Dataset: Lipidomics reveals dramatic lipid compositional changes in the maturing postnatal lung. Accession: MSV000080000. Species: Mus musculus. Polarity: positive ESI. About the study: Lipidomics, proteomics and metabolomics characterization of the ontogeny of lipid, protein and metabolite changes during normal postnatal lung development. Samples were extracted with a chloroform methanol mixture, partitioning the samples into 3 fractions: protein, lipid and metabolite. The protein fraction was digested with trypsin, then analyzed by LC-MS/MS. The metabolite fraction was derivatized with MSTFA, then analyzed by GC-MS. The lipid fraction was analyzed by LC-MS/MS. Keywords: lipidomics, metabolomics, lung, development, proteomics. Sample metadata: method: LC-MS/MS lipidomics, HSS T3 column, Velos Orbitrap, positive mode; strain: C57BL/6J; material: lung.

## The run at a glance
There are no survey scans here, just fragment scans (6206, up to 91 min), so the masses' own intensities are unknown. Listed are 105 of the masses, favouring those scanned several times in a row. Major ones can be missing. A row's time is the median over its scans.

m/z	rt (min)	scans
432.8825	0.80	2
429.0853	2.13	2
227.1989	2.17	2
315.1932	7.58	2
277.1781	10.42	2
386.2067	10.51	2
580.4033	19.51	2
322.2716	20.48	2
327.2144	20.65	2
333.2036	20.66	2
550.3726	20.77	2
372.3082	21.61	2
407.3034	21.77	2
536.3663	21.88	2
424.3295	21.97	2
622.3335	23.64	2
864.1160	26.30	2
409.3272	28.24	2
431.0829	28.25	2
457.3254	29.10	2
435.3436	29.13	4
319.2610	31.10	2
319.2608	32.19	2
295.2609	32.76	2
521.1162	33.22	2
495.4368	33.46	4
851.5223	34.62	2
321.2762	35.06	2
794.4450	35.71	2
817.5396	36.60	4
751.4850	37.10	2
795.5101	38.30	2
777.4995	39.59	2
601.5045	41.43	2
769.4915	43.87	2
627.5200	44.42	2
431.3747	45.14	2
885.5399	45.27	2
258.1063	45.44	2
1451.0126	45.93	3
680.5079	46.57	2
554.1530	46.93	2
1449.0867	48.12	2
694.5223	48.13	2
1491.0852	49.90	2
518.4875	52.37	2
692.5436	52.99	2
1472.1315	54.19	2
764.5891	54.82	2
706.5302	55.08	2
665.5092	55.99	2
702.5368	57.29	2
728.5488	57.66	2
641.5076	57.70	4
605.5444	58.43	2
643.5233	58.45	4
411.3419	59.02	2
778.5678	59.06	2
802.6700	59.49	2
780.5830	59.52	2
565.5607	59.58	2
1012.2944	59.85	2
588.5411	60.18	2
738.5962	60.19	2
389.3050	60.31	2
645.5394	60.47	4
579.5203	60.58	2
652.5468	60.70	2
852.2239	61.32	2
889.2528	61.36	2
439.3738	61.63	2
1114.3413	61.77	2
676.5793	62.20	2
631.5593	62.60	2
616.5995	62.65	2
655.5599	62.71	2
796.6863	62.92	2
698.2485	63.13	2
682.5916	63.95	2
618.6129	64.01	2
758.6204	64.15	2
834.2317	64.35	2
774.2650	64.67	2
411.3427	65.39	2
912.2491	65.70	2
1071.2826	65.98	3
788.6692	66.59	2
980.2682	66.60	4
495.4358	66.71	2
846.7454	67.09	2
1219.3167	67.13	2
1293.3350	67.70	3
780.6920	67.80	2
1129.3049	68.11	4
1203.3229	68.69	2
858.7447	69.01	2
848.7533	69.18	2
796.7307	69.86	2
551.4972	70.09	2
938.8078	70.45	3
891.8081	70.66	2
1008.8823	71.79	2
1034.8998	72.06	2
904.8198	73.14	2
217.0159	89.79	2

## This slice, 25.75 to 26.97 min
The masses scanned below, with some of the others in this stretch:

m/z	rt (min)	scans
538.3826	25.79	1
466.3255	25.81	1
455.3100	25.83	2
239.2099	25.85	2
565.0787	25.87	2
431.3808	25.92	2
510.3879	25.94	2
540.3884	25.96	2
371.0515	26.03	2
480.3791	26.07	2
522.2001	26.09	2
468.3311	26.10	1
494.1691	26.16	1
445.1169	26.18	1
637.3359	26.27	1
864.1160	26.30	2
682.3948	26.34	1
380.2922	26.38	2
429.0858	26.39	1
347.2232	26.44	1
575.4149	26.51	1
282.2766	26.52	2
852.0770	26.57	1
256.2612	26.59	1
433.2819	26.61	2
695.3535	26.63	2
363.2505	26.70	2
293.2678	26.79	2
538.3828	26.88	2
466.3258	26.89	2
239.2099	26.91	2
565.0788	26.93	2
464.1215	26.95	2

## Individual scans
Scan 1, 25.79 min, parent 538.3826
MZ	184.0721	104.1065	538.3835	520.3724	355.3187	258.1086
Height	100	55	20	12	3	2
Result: LPC 19:0, C27H56NO7P, [M+H]+; lysophosphatidylcholine by its class-specific fragments. The spectrum gives chain length, not branching or attachment site.
Peak assignments: 104.1065: C5H14NO+; 184.0721: C5H15NO4P+; 520.3724: C27H55NO6P+ loss of H2O; 538.3835: C27H57NO7P+ precursor

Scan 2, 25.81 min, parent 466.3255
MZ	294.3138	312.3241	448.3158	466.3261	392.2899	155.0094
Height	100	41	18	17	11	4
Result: Likely formula C23H48NO6P ([M+H]+, ion C23H49NO6P+). (p = 0.98).
Peak assignments: 294.3138: C20H40N+ loss of C3H9O6P; 312.3241: C20H42NO+ loss of C3H7O5P; 392.2899: C20H43NO4P+ loss of C3H6O2; 448.3158: C23H47NO5P+ loss of H2O; 466.3261: C23H49NO6P+ precursor

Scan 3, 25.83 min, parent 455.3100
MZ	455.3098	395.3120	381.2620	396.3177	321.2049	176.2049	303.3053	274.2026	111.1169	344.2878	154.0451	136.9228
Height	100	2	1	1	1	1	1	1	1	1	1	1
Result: Best ion formula, uncertain: C27H44NaO4+. This ion alone may not settle the call.

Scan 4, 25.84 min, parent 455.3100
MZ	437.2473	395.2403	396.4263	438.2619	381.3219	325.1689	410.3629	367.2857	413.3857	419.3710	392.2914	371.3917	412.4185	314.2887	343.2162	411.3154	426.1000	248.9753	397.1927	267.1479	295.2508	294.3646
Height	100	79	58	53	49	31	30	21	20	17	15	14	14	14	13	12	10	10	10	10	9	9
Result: Best ion formula, uncertain: C27H44NaO4+. This ion alone may not settle the call.

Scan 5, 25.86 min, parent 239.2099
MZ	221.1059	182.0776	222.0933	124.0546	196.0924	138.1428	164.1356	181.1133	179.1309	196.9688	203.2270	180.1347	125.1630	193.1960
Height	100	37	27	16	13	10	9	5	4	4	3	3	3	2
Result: Composition C14H27N2O+; not identified further. A better scan would help confirm this. Much of the strong signal is not assigned to this ion.

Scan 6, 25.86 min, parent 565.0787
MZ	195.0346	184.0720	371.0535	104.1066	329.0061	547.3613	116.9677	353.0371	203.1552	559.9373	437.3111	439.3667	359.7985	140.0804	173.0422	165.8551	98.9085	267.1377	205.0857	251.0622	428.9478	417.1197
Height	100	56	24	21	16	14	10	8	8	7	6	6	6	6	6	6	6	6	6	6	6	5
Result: Fragments with one fitting formula: 140.0804 C6H10N3O+, 104.1066 C5H14NO+.

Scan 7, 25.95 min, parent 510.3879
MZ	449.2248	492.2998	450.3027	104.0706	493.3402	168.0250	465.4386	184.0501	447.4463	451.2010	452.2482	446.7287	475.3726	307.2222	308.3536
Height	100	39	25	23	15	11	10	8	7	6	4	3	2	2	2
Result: Best ion formula, uncertain: C26H57NO6P+. Much of the strong signal is not assigned to this ion.

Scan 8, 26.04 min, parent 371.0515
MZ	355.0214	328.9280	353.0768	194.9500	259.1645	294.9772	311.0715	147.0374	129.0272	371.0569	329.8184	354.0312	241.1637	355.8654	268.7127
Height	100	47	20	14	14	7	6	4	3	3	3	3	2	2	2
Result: Reads as metal adduct ion. A better scan would help confirm this. (p = 0.76)

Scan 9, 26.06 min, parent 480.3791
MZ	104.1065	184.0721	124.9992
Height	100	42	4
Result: [M+H]+ of C25H54NO5P; a weak lead is 2-hydroxyicosyl 2-(trimethylazaniumyl)ethyl phosphate, CCCCCCCCCCCCCCCCCCC(O)COP(=O)([O-])OCC[N+](C)(C)C or something close to it. (p = 0.51).
Chance of each structure: 2-hydroxyicosyl 2-(trimethylazaniumyl)ethyl phosphate, CCCCCCCCCCCCCCCCCCC(O)COP(=O)([O-])OCC[N+](C)(C)C as [M+H]+ (38%); CCCCCCCCCCCCCCCCOCC(CP(=O)(O)OCC[N+](C)(C)C)OC as [M+H]+ (6%); CCCCCCCCCCCCCCCCCC(CO)COP(=O)(O)OCC[N+](C)(C)C as [M+H]+ (5%); CC(C)CCCCCCCCCCCCCCC(CO)COP(=O)(O)OCC[N+](C)(C)C as [M+H]+ (3%); CCCCCCCCCCCCCCCCCC(COP(=O)([O-])OCC[N+](C)(C)C)OC as [M+H]+ (in silico) (3%); not listed (45%)
Peak assignments: 104.1065: C5H14NO+; 124.9992: C2H6O4P+; 184.0721: C5H15NO4P+

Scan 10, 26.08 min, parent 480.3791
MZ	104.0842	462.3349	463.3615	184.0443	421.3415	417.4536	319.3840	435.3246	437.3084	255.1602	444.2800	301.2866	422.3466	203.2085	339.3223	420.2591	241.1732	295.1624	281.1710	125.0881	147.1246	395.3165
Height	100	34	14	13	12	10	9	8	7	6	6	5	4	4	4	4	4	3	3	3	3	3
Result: Composition C25H55NO5P+; not identified further. A better scan would help confirm this.

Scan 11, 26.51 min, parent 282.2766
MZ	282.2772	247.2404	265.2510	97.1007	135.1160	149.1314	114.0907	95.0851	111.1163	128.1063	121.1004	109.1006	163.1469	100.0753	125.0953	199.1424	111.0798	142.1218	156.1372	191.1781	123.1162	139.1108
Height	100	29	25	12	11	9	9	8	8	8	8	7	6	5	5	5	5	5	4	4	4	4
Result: C18H35NO, seen as [M+H]+: FA 18:1 amide. Double-bond position and branching are not determined. (fatty acid amide).
Peak assignments: 95.0851: C7H11+ loss of C11H25NO; 97.1007: C7H13+ loss of C11H23NO; 100.0753: C5H10NO+ loss of C13H26; 109.1006: C8H13+ loss of C10H23NO; 111.0798: C7H11O+ loss of C11H25N; 111.1163: C8H15+ loss of C10H21NO; 114.0907: C6H12NO+ loss of C12H24; 121.1004: C9H13+; 123.1162: C9H15+ loss of C9H21NO; 125.0953: C8H13O+ loss of C10H23N; 128.1063: C7H14NO+ loss of C11H22; 135.1160: C10H15+; 139.1108: C9H15O+ loss of C9H21N; 142.1218: C8H16NO+ loss of C10H20; 149.1314: C11H17+; 156.1372: C9H18NO+ loss of C9H18; 247.2404: C18H31+ loss of H2O + NH3; 265.2510: C18H33O+ loss of NH3; 282.2772: C18H36NO+ precursor

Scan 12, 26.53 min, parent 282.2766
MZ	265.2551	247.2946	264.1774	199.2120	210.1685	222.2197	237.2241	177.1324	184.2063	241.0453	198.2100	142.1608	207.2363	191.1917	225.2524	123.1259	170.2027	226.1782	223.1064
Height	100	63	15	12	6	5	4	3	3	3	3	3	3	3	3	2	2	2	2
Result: Best ion formula, uncertain: C18H36NO+.

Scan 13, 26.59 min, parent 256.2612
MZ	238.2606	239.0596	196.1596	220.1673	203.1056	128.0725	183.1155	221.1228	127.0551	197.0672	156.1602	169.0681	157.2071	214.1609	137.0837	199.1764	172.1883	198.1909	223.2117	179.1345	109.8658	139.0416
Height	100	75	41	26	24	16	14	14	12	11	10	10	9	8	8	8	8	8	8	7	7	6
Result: Best ion formula, uncertain: C16H34NO+. Much of the strong signal is not assigned to this ion.

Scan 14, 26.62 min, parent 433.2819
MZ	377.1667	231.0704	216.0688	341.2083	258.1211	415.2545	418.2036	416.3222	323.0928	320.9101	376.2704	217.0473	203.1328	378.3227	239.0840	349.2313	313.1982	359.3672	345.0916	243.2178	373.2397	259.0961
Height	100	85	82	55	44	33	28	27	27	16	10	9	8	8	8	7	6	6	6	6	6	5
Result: Composition C28H37N2O2+; not identified further. A better scan would help confirm this. Much of the strong signal is not assigned to this ion.

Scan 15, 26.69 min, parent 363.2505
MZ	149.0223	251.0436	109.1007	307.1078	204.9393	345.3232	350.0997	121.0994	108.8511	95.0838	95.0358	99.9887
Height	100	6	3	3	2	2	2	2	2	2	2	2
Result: Tentative formulas, best first: C22H35O4+ 0.15.

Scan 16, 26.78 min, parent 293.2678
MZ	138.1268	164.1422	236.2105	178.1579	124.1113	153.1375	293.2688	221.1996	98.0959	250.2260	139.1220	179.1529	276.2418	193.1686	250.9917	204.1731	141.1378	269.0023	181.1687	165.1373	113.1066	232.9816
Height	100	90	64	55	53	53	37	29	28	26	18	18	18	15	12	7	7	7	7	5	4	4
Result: Likely formula C17H32N4 ([M+H]+, ion C17H33N4+). (p = 0.95).
Peak assignments: 98.0959: C6H12N+ loss of C11H21N3; 113.1066: C6H13N2+ loss of C11H20N2; 124.1113: C8H14N+ loss of C9H19N3; 138.1268: C9H16N+ loss of C8H17N3; 139.1220: C8H15N2+ loss of C9H18N2; 141.1378: C8H17N2+ loss of C9H16N2; 153.1375: C9H17N2+ loss of C8H16N2; 164.1422: C11H18N+ loss of C6H15N3; 165.1373: C10H17N2+ loss of C7H16N2; 178.1579: C12H20N+ loss of C5H13N3; 179.1529: C11H19N2+ loss of C6H14N2; 181.1687: C11H21N2+ loss of C6H12N2; 193.1686: C12H21N2+ loss of C5H12N2; 204.1731: C14H22N+ loss of C3H11N3; 221.1996: C14H25N2+ loss of C3H8N2; 236.2105: C14H26N3+ loss of C3H7N; 250.2260: C15H28N3+ loss of C2H5N; 276.2418: C17H30N3+ loss of NH3; 293.2688: C17H33N4+ precursor

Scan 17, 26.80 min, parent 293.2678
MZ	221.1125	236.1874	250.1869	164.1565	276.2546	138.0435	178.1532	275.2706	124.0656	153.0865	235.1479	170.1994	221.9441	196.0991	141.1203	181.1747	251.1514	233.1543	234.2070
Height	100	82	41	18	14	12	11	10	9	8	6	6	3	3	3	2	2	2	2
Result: Composition C17H33N4+; not identified further. A better scan would help confirm this. Much of the strong signal is not assigned to this ion.

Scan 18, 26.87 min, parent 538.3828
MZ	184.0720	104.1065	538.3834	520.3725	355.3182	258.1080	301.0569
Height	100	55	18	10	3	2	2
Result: lysophosphatidylcholine; LPC 19:0; C27H56NO7P; [M+H]+.
Peak assignments: 104.1065: C5H14NO+; 184.0720: C5H15NO4P+; 520.3725: C27H55NO6P+ loss of H2O; 538.3834: C27H57NO7P+ precursor

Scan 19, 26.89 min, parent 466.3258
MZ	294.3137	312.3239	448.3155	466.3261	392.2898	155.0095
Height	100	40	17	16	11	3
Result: Likely formula C23H48NO6P ([M+H]+, ion C23H49NO6P+). (p = 0.98).
Peak assignments: 294.3137: C20H40N+ loss of C3H9O6P; 312.3239: C20H42NO+ loss of C3H7O5P; 392.2898: C20H43NO4P+ loss of C3H6O2; 448.3155: C23H47NO5P+ loss of H2O; 466.3261: C23H49NO6P+ precursor

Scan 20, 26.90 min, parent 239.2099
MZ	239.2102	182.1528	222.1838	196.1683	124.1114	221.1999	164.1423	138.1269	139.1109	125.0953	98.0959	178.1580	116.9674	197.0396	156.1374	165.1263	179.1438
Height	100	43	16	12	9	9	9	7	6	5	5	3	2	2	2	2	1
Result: Likely formula C14H26N2O ([M+H]+, ion C14H27N2O+). (p = 0.72).
Peak assignments: 98.0959: C6H12N+ loss of C8H15NO; 124.1114: C8H14N+ loss of C6H13NO; 125.0953: C8H13O+ loss of C6H14N2; 138.1269: C9H16N+ loss of C5H11NO; 139.1109: C9H15O+ loss of C5H12N2; 164.1423: C11H18N+ loss of C3H9NO; 178.1580: C12H20N+ loss of C2H7NO; 182.1528: C11H20NO+ loss of C3H7N; 196.1683: C12H22NO+ loss of C2H5N; 221.1999: C14H25N2+ loss of H2O; 222.1838: C14H24NO+ loss of NH3; 239.2102: C14H27N2O+ precursor

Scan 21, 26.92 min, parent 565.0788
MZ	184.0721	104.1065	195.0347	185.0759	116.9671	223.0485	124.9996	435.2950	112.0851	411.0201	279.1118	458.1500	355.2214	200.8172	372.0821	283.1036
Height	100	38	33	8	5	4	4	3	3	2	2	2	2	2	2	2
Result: Best ion formula, uncertain: C16H27N2O16P2+. A better scan would help confirm this. (p = 0.68).
Chance of each structure for C16H26N2O16P2 [M+H]+: dTDP-D-glucose, Cc1cn(C2CC(O)C(COP(=O)(O)OP(=O)(O)OC3OC(CO)C(O)C(O)C3O)O2)c(=O)[nH]c1=O (24%); TDP-rhamnose, Cc1cn(C2OC(COP(=O)(O)OP(=O)(O)OC3OC(C)C(O)C(O)C3O)C(O)C2O)c(=O)[nH]c1=O (3%); not listed (73%)
Peak assignments: 104.1065: C5H14NO+; 184.0721: C5H15NO4P+

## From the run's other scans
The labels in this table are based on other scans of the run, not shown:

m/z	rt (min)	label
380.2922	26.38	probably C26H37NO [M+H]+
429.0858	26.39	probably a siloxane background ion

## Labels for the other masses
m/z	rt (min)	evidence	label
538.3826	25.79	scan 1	LPC 19:0, C27H56NO7P [M+H]+
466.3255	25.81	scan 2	probably C23H48NO6P [M+H]+
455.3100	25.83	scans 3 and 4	tentatively C27H44NaO4+
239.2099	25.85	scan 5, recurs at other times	probably C14H27N2O+ (the spectrum may be mixed) (perhaps background, or a peak's tail)
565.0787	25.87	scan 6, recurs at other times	unknown (perhaps background, or a peak's tail)
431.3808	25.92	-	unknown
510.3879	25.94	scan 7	tentatively C26H57NO6P+ (the spectrum may be mixed)
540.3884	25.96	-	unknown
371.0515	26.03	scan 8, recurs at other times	probably a metal adduct ion (perhaps background, or a peak's tail)
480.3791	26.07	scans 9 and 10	tentatively 2-hydroxyicosyl 2-(trimethylazaniumyl)ethyl phosphate or an isomer, C25H54NO5P [M+H]+
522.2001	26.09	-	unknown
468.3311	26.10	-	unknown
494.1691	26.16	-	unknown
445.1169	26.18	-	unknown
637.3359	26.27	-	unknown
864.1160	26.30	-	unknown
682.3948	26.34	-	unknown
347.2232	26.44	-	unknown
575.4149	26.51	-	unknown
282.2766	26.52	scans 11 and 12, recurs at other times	putatively FA 18:1 amide, C18H35NO [M+H]+, usually a lab contaminant (perhaps background, or a peak's tail)
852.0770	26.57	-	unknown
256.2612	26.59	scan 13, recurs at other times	tentatively C16H34NO+ (the spectrum may be mixed) (perhaps background, or a peak's tail)
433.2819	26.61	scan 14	probably C28H37N2O2+ (the spectrum may be mixed)
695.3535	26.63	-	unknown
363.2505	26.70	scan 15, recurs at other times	unknown (perhaps background, or a peak's tail)
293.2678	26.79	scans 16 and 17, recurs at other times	probably C17H32N4 [M+H]+ (perhaps background, or a peak's tail)
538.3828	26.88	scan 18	LPC 19:0, C27H56NO7P [M+H]+
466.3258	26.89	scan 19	probably C23H48NO6P [M+H]+
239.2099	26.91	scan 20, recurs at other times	probably C14H26N2O [M+H]+ (perhaps background, or a peak's tail)
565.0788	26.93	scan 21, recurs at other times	tentatively C16H27N2O16P2+ (perhaps background, or a peak's tail)
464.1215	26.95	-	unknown